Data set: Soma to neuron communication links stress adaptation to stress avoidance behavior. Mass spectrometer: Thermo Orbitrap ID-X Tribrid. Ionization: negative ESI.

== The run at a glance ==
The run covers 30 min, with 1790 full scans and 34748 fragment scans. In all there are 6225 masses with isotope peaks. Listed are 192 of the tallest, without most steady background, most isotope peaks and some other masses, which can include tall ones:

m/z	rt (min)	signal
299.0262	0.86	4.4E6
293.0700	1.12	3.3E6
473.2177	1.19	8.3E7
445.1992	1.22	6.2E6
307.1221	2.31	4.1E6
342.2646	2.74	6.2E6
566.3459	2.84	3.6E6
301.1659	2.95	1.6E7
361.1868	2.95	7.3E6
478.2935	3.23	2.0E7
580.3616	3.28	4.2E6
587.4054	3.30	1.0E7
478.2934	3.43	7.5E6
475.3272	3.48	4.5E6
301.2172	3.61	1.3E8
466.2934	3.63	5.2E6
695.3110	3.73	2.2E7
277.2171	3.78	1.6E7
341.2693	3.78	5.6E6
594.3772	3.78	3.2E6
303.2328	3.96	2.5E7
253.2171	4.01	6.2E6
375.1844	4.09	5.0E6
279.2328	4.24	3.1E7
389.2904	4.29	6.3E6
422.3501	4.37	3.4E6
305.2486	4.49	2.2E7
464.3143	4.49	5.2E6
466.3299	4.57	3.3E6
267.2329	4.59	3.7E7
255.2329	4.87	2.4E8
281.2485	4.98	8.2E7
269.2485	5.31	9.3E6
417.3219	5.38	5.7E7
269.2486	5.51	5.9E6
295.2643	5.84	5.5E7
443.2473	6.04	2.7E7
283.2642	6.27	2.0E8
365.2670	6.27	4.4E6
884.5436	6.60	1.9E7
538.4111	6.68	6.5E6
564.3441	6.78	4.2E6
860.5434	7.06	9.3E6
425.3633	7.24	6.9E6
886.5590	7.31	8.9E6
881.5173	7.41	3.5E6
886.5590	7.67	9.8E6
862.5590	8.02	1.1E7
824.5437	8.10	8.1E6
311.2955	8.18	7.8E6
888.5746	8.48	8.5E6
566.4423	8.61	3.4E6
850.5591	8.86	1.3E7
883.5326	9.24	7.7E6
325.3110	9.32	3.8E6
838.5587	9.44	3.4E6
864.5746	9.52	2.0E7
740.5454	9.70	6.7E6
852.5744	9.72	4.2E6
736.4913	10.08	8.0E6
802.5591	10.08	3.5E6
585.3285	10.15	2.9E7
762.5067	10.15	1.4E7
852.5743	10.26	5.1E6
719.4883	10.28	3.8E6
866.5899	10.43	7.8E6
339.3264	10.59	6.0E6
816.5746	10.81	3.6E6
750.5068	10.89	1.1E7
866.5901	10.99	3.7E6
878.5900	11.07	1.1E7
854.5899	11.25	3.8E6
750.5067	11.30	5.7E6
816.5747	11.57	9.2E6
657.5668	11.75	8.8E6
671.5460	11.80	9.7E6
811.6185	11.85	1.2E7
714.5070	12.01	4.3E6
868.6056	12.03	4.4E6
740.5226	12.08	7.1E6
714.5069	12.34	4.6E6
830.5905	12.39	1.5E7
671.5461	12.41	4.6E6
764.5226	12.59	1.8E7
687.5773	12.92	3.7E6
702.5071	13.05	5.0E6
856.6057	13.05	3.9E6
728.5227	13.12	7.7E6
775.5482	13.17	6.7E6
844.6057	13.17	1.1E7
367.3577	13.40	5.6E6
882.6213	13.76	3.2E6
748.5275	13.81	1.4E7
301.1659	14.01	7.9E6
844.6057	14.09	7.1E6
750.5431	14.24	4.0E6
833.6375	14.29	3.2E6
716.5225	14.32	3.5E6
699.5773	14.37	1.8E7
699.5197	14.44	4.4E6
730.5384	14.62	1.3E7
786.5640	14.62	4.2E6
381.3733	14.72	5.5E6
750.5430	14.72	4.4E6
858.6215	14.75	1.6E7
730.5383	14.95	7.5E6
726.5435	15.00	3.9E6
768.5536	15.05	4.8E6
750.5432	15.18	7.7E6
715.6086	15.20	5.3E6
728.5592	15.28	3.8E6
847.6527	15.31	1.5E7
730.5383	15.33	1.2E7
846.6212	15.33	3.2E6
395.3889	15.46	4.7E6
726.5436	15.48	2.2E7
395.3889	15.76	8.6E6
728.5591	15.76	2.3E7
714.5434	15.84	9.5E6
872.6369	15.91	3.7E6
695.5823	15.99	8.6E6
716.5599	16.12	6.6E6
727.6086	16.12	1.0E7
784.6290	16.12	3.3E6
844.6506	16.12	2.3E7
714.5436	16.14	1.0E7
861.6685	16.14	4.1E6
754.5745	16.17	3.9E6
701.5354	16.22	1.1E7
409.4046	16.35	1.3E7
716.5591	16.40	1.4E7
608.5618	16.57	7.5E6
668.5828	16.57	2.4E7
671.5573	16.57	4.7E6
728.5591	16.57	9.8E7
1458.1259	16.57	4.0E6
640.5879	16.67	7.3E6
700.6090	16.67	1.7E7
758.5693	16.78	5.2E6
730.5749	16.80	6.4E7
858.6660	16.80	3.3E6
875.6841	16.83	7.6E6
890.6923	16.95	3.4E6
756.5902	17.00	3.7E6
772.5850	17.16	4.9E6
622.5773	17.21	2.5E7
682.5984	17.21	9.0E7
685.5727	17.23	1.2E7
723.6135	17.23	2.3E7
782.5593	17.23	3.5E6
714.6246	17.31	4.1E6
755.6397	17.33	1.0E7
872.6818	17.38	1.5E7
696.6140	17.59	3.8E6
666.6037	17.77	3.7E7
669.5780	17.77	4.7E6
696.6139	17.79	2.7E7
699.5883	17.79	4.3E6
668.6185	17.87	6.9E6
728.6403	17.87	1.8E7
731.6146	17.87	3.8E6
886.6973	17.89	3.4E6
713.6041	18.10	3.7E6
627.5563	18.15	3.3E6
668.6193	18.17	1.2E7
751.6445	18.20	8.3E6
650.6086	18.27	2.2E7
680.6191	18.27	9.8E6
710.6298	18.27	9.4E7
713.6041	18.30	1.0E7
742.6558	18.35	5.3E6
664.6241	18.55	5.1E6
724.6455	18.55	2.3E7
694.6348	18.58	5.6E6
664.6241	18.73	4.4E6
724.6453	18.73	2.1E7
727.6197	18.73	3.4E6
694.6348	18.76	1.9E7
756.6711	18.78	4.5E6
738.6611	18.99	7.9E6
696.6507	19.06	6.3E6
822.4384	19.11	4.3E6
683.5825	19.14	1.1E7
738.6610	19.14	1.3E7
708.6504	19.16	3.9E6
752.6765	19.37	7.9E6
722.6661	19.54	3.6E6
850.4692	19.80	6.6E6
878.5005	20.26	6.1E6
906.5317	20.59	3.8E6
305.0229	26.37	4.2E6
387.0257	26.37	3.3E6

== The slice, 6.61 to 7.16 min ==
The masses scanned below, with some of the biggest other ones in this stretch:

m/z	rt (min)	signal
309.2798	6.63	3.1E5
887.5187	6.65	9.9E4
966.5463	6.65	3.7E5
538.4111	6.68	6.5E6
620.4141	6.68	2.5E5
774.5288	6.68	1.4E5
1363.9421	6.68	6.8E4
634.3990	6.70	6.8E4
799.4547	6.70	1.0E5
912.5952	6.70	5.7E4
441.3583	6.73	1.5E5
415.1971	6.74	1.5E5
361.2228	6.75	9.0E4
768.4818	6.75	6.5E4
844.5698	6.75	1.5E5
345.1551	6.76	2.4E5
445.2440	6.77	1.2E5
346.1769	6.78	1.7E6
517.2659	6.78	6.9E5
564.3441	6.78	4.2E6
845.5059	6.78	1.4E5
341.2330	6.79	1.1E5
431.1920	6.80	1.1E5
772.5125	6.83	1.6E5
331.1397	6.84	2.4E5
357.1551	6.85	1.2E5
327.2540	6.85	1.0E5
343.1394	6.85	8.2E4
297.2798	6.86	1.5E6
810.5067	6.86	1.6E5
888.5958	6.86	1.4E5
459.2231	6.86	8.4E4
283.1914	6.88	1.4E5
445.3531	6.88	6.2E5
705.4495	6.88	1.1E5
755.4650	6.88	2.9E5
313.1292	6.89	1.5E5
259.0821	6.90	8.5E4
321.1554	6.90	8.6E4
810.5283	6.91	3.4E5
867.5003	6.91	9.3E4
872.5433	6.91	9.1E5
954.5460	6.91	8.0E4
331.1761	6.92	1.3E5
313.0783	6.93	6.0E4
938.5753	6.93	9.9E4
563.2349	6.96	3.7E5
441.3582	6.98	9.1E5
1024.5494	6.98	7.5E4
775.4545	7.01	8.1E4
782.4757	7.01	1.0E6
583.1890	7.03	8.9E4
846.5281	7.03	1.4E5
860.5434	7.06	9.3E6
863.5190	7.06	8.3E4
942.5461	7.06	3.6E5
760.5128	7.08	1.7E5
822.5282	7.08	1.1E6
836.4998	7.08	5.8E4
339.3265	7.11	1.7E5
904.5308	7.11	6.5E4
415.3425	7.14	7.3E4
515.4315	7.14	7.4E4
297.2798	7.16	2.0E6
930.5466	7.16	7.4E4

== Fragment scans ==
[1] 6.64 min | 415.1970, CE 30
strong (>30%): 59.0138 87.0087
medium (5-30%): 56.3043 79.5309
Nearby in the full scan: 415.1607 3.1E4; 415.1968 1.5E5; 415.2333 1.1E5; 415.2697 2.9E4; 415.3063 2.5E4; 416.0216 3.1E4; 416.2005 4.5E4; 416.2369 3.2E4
Composition C20H31O9-; not identified further. Estimated probability 0.96. The spectrum may be mixed.
Annotated peaks:
59.0138: C2H3O2-
87.0087: C3H3O3-

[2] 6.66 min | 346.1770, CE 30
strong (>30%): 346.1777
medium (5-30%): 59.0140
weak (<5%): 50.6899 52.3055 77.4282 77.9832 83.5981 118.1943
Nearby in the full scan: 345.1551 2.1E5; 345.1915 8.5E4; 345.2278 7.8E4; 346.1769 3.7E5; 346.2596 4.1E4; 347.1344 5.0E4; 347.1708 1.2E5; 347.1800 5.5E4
Composition C18H24N3O4-; not identified further. This scan alone may not settle the call. Estimated probability 0.90.
Annotated peaks:
59.0140: C2H3O2-
346.1777: C18H24N3O4- (precursor)

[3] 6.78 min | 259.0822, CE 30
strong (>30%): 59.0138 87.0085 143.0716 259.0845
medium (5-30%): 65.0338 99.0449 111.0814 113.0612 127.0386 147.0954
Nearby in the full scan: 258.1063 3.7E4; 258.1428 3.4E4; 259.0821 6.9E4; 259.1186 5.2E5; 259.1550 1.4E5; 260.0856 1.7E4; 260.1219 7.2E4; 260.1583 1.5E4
Composition C11H15O7-; not identified further. Estimated probability 0.99.
Annotated peaks:
59.0138: C2H3O2-
87.0085: C3H3O3- (C8H12O4 lost)
99.0449: C5H7O2- (C6H8O5 lost)
111.0814: C7H11O- (C4H4O6 lost)
113.0612: C6H9O2- (C5H6O5 lost)
143.0716: C7H11O3- (C4H4O4 lost)
259.0845: C11H15O7- (precursor)

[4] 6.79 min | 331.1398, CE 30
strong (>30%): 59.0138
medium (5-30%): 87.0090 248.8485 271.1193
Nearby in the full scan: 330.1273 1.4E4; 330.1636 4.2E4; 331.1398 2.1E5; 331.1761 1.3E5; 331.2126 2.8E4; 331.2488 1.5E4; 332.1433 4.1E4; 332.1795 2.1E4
Composition C15H23O8-; not identified further. Estimated probability 0.99.
Annotated peaks:
59.0138: C2H3O2-
87.0090: C3H3O3-
271.1193: C13H19O6- (C2H4O2 lost)

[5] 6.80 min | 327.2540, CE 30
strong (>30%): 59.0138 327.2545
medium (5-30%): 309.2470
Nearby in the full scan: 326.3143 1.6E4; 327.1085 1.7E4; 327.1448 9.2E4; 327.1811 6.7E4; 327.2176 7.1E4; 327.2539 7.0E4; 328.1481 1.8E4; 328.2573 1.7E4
Composition C19H35O4-; not identified further. Estimated probability 0.98.
Annotated peaks:
59.0138: C2H3O2-
327.2545: C19H35O4- (precursor)

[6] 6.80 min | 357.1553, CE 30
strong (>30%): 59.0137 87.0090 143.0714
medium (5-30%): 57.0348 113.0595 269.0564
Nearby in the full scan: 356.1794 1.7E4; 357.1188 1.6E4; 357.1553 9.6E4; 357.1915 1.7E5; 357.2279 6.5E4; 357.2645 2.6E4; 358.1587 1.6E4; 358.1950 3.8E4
Composition C17H25O8-; not identified further. Estimated probability 0.96.
Annotated peaks:
57.0348: C3H5O-
59.0137: C2H3O2-
87.0090: C3H3O3-
143.0714: C7H11O3-

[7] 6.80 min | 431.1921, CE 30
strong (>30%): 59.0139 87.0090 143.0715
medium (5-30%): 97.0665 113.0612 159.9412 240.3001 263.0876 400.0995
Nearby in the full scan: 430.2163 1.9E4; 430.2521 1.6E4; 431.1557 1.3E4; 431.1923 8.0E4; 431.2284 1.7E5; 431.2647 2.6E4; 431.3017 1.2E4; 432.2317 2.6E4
Composition C20H31O10-; not identified further. Estimated probability 0.95.
Annotated peaks:
59.0139: C2H3O2-
87.0090: C3H3O3-
97.0665: C6H9O-
113.0612: C6H9O2-
143.0715: C7H11O3-

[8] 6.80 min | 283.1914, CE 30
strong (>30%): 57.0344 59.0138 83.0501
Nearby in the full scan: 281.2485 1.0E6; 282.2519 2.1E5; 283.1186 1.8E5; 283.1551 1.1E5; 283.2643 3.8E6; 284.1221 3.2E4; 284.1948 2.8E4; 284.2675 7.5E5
Composition C16H27O4-; not identified further. Estimated probability 0.96.
Annotated peaks:
57.0344: C3H5O-
59.0138: C2H3O2-
83.0501: C5H7O-

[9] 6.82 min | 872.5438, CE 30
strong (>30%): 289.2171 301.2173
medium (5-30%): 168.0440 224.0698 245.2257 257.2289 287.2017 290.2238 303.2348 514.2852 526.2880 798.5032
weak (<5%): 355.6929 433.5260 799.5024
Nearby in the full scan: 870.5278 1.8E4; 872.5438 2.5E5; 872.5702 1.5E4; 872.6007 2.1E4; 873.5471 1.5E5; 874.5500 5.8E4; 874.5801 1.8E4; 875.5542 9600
Level 3: PC 19:4_20:5 | C47H76NO8P | [M+CH3COO]-.
Annotated peaks:
168.0440: C4H11NO4P-
224.0698: C7H15NO5P-
287.2017: C19H27O2-
289.2171: C19H29O2-
301.2173: C20H29O2-

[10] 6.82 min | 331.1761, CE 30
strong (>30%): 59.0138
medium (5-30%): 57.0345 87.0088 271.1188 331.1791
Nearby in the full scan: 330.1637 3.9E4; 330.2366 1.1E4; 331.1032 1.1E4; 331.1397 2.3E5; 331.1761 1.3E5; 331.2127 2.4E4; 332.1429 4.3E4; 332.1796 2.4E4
Composition C16H27O7-; not identified further. Estimated probability 0.98.
Annotated peaks:
57.0345: C3H5O-
59.0138: C2H3O2-
87.0088: C3H3O3-
271.1188: C13H19O6- (C3H8O lost)
331.1791: C16H27O7- (precursor)

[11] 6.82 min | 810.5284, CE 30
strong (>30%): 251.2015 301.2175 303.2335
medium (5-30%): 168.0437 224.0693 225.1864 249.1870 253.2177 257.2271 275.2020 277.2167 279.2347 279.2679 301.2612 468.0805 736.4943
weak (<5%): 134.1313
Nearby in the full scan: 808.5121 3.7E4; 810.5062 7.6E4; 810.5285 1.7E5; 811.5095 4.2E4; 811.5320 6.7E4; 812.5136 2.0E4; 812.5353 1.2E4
phosphatidylcholine; PC 34:5; C42H74NO8P; [M+CH3COO]-. Sum composition; the individual chains are not resolved.
Annotated peaks:
168.0437: C4H11NO4P-
224.0693: C7H15NO5P-
225.1864: C14H25O2-
251.2015: C16H27O2-
253.2177: C16H29O2-
257.2271: C19H29-
275.2020: C18H27O2-
277.2167: C18H29O2-
301.2175: C20H29O2-
303.2335: C20H31O2-

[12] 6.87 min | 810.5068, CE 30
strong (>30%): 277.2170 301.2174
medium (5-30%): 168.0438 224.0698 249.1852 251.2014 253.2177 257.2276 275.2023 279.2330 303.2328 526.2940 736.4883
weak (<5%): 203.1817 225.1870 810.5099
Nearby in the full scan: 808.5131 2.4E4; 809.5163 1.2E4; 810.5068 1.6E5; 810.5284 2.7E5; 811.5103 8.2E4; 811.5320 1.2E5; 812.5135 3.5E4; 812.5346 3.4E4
Likely formula C47H74NO8P ([M-H]-, ion C47H73NO8P-). Estimated probability 0.97. Likely class: Glycerophospholipids.
Annotated peaks:
168.0438: C4H11NO4P-
224.0698: C7H15NO5P-
249.1852: C16H25O2-
251.2014: C16H27O2-
253.2177: C16H29O2-
257.2276: C19H29-
275.2023: C18H27O2-
277.2170: C18H29O2-
279.2330: C18H31O2-
301.2174: C20H29O2-
303.2328: C20H31O2-
526.2940: C27H45NO7P-
810.5099: C47H73NO8P- (precursor)

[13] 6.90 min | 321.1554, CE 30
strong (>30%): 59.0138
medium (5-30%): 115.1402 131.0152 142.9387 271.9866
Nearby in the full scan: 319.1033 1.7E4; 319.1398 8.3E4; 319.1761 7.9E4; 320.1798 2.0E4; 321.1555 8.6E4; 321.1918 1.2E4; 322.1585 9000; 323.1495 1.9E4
Composition C14H25O8-; not identified further. This scan alone may not settle the call. Estimated probability 0.96.
Annotated peaks:
59.0138: C2H3O2-

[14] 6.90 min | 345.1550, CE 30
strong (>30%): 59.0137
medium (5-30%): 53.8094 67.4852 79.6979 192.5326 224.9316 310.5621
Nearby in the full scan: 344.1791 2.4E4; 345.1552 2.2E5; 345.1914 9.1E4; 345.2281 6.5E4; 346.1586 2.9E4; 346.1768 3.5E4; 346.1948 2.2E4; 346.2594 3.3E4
Composition C16H25O8-; not identified further. This scan alone may not settle the call. Estimated probability 0.96.
Annotated peaks:
59.0137: C2H3O2-

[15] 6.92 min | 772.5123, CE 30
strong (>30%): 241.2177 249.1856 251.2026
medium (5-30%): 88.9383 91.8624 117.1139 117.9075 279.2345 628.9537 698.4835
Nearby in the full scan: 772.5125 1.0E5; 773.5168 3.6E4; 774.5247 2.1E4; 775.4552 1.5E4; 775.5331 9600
Tentative composition C41H75NO10P-.
Annotated peaks:
241.2177: C15H29O2-
249.1856: C16H25O2-

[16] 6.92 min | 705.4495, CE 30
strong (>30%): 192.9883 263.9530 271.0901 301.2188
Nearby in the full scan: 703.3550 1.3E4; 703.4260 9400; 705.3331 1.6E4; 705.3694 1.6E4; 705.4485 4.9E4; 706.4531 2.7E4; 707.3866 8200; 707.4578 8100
Composition C40H66O8P-; not identified further. This scan alone may not settle the call.

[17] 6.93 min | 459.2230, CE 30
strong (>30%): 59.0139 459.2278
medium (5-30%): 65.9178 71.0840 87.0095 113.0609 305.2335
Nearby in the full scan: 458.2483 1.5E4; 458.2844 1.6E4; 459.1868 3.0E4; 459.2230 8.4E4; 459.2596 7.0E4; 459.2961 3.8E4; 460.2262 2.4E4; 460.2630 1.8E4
Tentative composition C22H35O10-. This scan alone may not settle the call. Estimated probability 0.89. The spectrum may be mixed.
Annotated peaks:
59.0139: C2H3O2-
87.0095: C3H3O3-
113.0609: C6H9O2-
459.2278: C22H35O10- (precursor)

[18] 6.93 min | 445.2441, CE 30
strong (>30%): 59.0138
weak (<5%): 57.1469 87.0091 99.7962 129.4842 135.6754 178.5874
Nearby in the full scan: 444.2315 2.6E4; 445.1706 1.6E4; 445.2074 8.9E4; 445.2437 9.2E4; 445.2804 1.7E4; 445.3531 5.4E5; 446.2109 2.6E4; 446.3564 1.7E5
Tentative composition C22H37O9-. This scan alone may not settle the call. Estimated probability 0.89. The spectrum may be mixed.
Annotated peaks:
59.0138: C2H3O2-
87.0091: C3H3O3-

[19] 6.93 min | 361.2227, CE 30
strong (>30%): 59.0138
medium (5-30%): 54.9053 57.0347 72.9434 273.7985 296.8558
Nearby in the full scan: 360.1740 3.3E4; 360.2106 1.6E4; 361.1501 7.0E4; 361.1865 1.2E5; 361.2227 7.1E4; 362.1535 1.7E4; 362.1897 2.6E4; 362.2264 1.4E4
Tentative composition C18H33O7-. Estimated probability 0.88. The spectrum may be mixed.
Annotated peaks:
57.0347: C3H5O-
59.0138: C2H3O2-

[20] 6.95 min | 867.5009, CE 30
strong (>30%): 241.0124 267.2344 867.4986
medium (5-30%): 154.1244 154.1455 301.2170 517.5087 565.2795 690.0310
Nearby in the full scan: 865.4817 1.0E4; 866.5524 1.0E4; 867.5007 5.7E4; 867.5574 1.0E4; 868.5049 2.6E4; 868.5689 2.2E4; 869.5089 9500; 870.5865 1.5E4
Fragments are those of a phosphatidylinositol. Mass fits PI 17:1_20:5, C46H77O13P, as [M-H]-. Chain lengths come from the fragments; sn-positions and double-bond positions are open.
Annotated peaks:
241.0124: C6H10O8P-
301.2170: C20H29O2-
565.2795: C26H46O11P-
867.4986: C46H76O13P- (precursor)

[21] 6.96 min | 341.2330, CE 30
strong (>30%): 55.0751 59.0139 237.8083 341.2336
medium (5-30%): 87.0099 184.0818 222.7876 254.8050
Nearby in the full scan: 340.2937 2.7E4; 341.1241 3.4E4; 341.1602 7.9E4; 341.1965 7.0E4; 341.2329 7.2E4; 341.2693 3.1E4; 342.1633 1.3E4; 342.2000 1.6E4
Composition C19H33O5-; not identified further. This scan alone may not settle the call. The spectrum may be mixed.

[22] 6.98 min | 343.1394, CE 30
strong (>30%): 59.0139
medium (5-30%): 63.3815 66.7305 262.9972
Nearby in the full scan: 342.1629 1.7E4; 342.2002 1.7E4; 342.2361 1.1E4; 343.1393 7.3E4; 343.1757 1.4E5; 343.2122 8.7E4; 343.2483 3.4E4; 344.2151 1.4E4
Composition C16H23O8-; not identified further. This scan alone may not settle the call. Estimated probability 0.95. The spectrum may be mixed.
Annotated peaks:
59.0139: C2H3O2-

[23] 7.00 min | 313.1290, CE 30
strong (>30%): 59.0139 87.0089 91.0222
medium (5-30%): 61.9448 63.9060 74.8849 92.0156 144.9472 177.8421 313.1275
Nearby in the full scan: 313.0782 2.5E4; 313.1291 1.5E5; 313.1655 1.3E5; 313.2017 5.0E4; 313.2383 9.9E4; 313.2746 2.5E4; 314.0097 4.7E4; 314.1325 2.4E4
Composition C15H21O7-; not identified further. This ion alone may not settle the call. The spectrum may be mixed.

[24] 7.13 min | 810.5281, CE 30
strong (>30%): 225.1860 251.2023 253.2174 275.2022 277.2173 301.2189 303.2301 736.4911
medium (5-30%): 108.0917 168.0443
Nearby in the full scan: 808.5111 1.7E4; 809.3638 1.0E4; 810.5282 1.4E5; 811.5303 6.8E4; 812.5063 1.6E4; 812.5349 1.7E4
[M+CH3COO]- of PC 34:5, C42H74NO8P (rule-based lipid annotation). Only the total of carbons and double bonds is known.
Annotated peaks:
225.1860: C14H25O2-
251.2023: C16H27O2-
253.2174: C16H29O2-
275.2022: C18H27O2-
277.2173: C18H29O2-
736.4911: C41H71NO8P- (C3H6O2 lost)

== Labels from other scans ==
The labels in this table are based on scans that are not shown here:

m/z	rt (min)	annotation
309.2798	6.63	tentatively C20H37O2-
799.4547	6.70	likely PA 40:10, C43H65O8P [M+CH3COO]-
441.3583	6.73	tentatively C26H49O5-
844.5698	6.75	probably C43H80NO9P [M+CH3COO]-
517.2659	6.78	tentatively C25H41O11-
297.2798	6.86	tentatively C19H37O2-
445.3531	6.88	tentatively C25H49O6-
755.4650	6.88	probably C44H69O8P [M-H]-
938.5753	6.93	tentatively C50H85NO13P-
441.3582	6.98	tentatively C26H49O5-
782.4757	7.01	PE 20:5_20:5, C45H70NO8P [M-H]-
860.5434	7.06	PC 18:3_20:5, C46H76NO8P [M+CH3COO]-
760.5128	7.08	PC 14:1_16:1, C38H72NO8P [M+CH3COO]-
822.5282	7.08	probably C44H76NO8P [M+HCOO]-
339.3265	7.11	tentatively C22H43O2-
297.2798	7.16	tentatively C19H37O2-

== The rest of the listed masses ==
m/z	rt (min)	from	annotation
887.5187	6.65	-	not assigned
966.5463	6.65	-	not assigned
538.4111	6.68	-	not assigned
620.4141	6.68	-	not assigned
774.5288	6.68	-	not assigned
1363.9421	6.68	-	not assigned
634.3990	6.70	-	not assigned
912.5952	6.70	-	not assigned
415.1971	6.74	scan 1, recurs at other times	C20H31O9- (the spectrum may be mixed) (perhaps background, or a peak's tail)
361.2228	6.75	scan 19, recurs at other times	tentatively C18H33O7- (the spectrum may be mixed) (perhaps background, or a peak's tail)
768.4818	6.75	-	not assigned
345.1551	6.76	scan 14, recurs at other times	probably C16H25O8- (perhaps background, or a peak's tail)
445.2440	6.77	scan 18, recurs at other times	tentatively C22H37O9- (the spectrum may be mixed) (perhaps background, or a peak's tail)
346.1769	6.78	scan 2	probably C18H24N3O4-
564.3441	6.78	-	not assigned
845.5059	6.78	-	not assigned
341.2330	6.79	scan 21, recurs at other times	probably C19H33O5- (the spectrum may be mixed) (perhaps background, or a peak's tail)
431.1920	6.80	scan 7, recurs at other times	C20H31O10- (perhaps background, or a peak's tail)
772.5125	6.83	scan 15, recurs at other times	tentatively C41H75NO10P- (perhaps background, or a peak's tail)
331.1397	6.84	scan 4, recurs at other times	C15H23O8- (perhaps background, or a peak's tail)
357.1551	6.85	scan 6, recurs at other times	C17H25O8- (perhaps background, or a peak's tail)
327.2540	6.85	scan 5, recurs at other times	C19H35O4- (perhaps background, or a peak's tail)
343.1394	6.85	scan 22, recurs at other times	probably C16H23O8- (the spectrum may be mixed) (perhaps background, or a peak's tail)
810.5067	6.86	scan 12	probably C47H74NO8P [M-H]-
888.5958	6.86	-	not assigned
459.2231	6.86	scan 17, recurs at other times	tentatively C22H35O10- (the spectrum may be mixed) (perhaps background, or a peak's tail)
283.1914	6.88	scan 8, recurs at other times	C16H27O4- (perhaps background, or a peak's tail)
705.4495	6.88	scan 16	probably C40H66O8P-
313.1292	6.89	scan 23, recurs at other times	probably C15H21O7- (the spectrum may be mixed) (perhaps background, or a peak's tail)
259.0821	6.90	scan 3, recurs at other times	C11H15O7- (perhaps background, or a peak's tail)
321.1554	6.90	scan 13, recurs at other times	probably C14H25O8- (perhaps background, or a peak's tail)
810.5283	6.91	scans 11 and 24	PC 34:5, C42H74NO8P [M+CH3COO]-
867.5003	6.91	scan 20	PI 17:1_20:5, C46H77O13P [M-H]-
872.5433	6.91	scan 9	PC 19:4_20:5, C47H76NO8P [M+CH3COO]-
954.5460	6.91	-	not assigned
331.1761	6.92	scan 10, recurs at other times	C16H27O7- (perhaps background, or a peak's tail)
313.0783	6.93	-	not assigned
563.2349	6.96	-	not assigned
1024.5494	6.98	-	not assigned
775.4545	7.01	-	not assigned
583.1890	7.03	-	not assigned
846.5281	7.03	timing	probably [M+HCOO]- of the molecule that gives 860.5434 (PC 18:3_20:5)
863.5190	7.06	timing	probably [M+NO3]- of the molecule that gives 860.5434 (PC 18:3_20:5)
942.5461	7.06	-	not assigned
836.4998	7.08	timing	probably [M+Cl]- of the molecule that gives 860.5434 (PC 18:3_20:5)
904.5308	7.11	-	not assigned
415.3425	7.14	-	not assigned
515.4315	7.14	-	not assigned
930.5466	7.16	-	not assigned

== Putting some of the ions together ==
- At 7.06 min, 4 masses probably come from one molecule, PC 18:3_20:5 (C46H76NO8P): 860.5434 [M+CH3COO]-, 846.5281 [M+HCOO]-, 836.4998 [M+Cl]- and 863.5190 [M+NO3]-.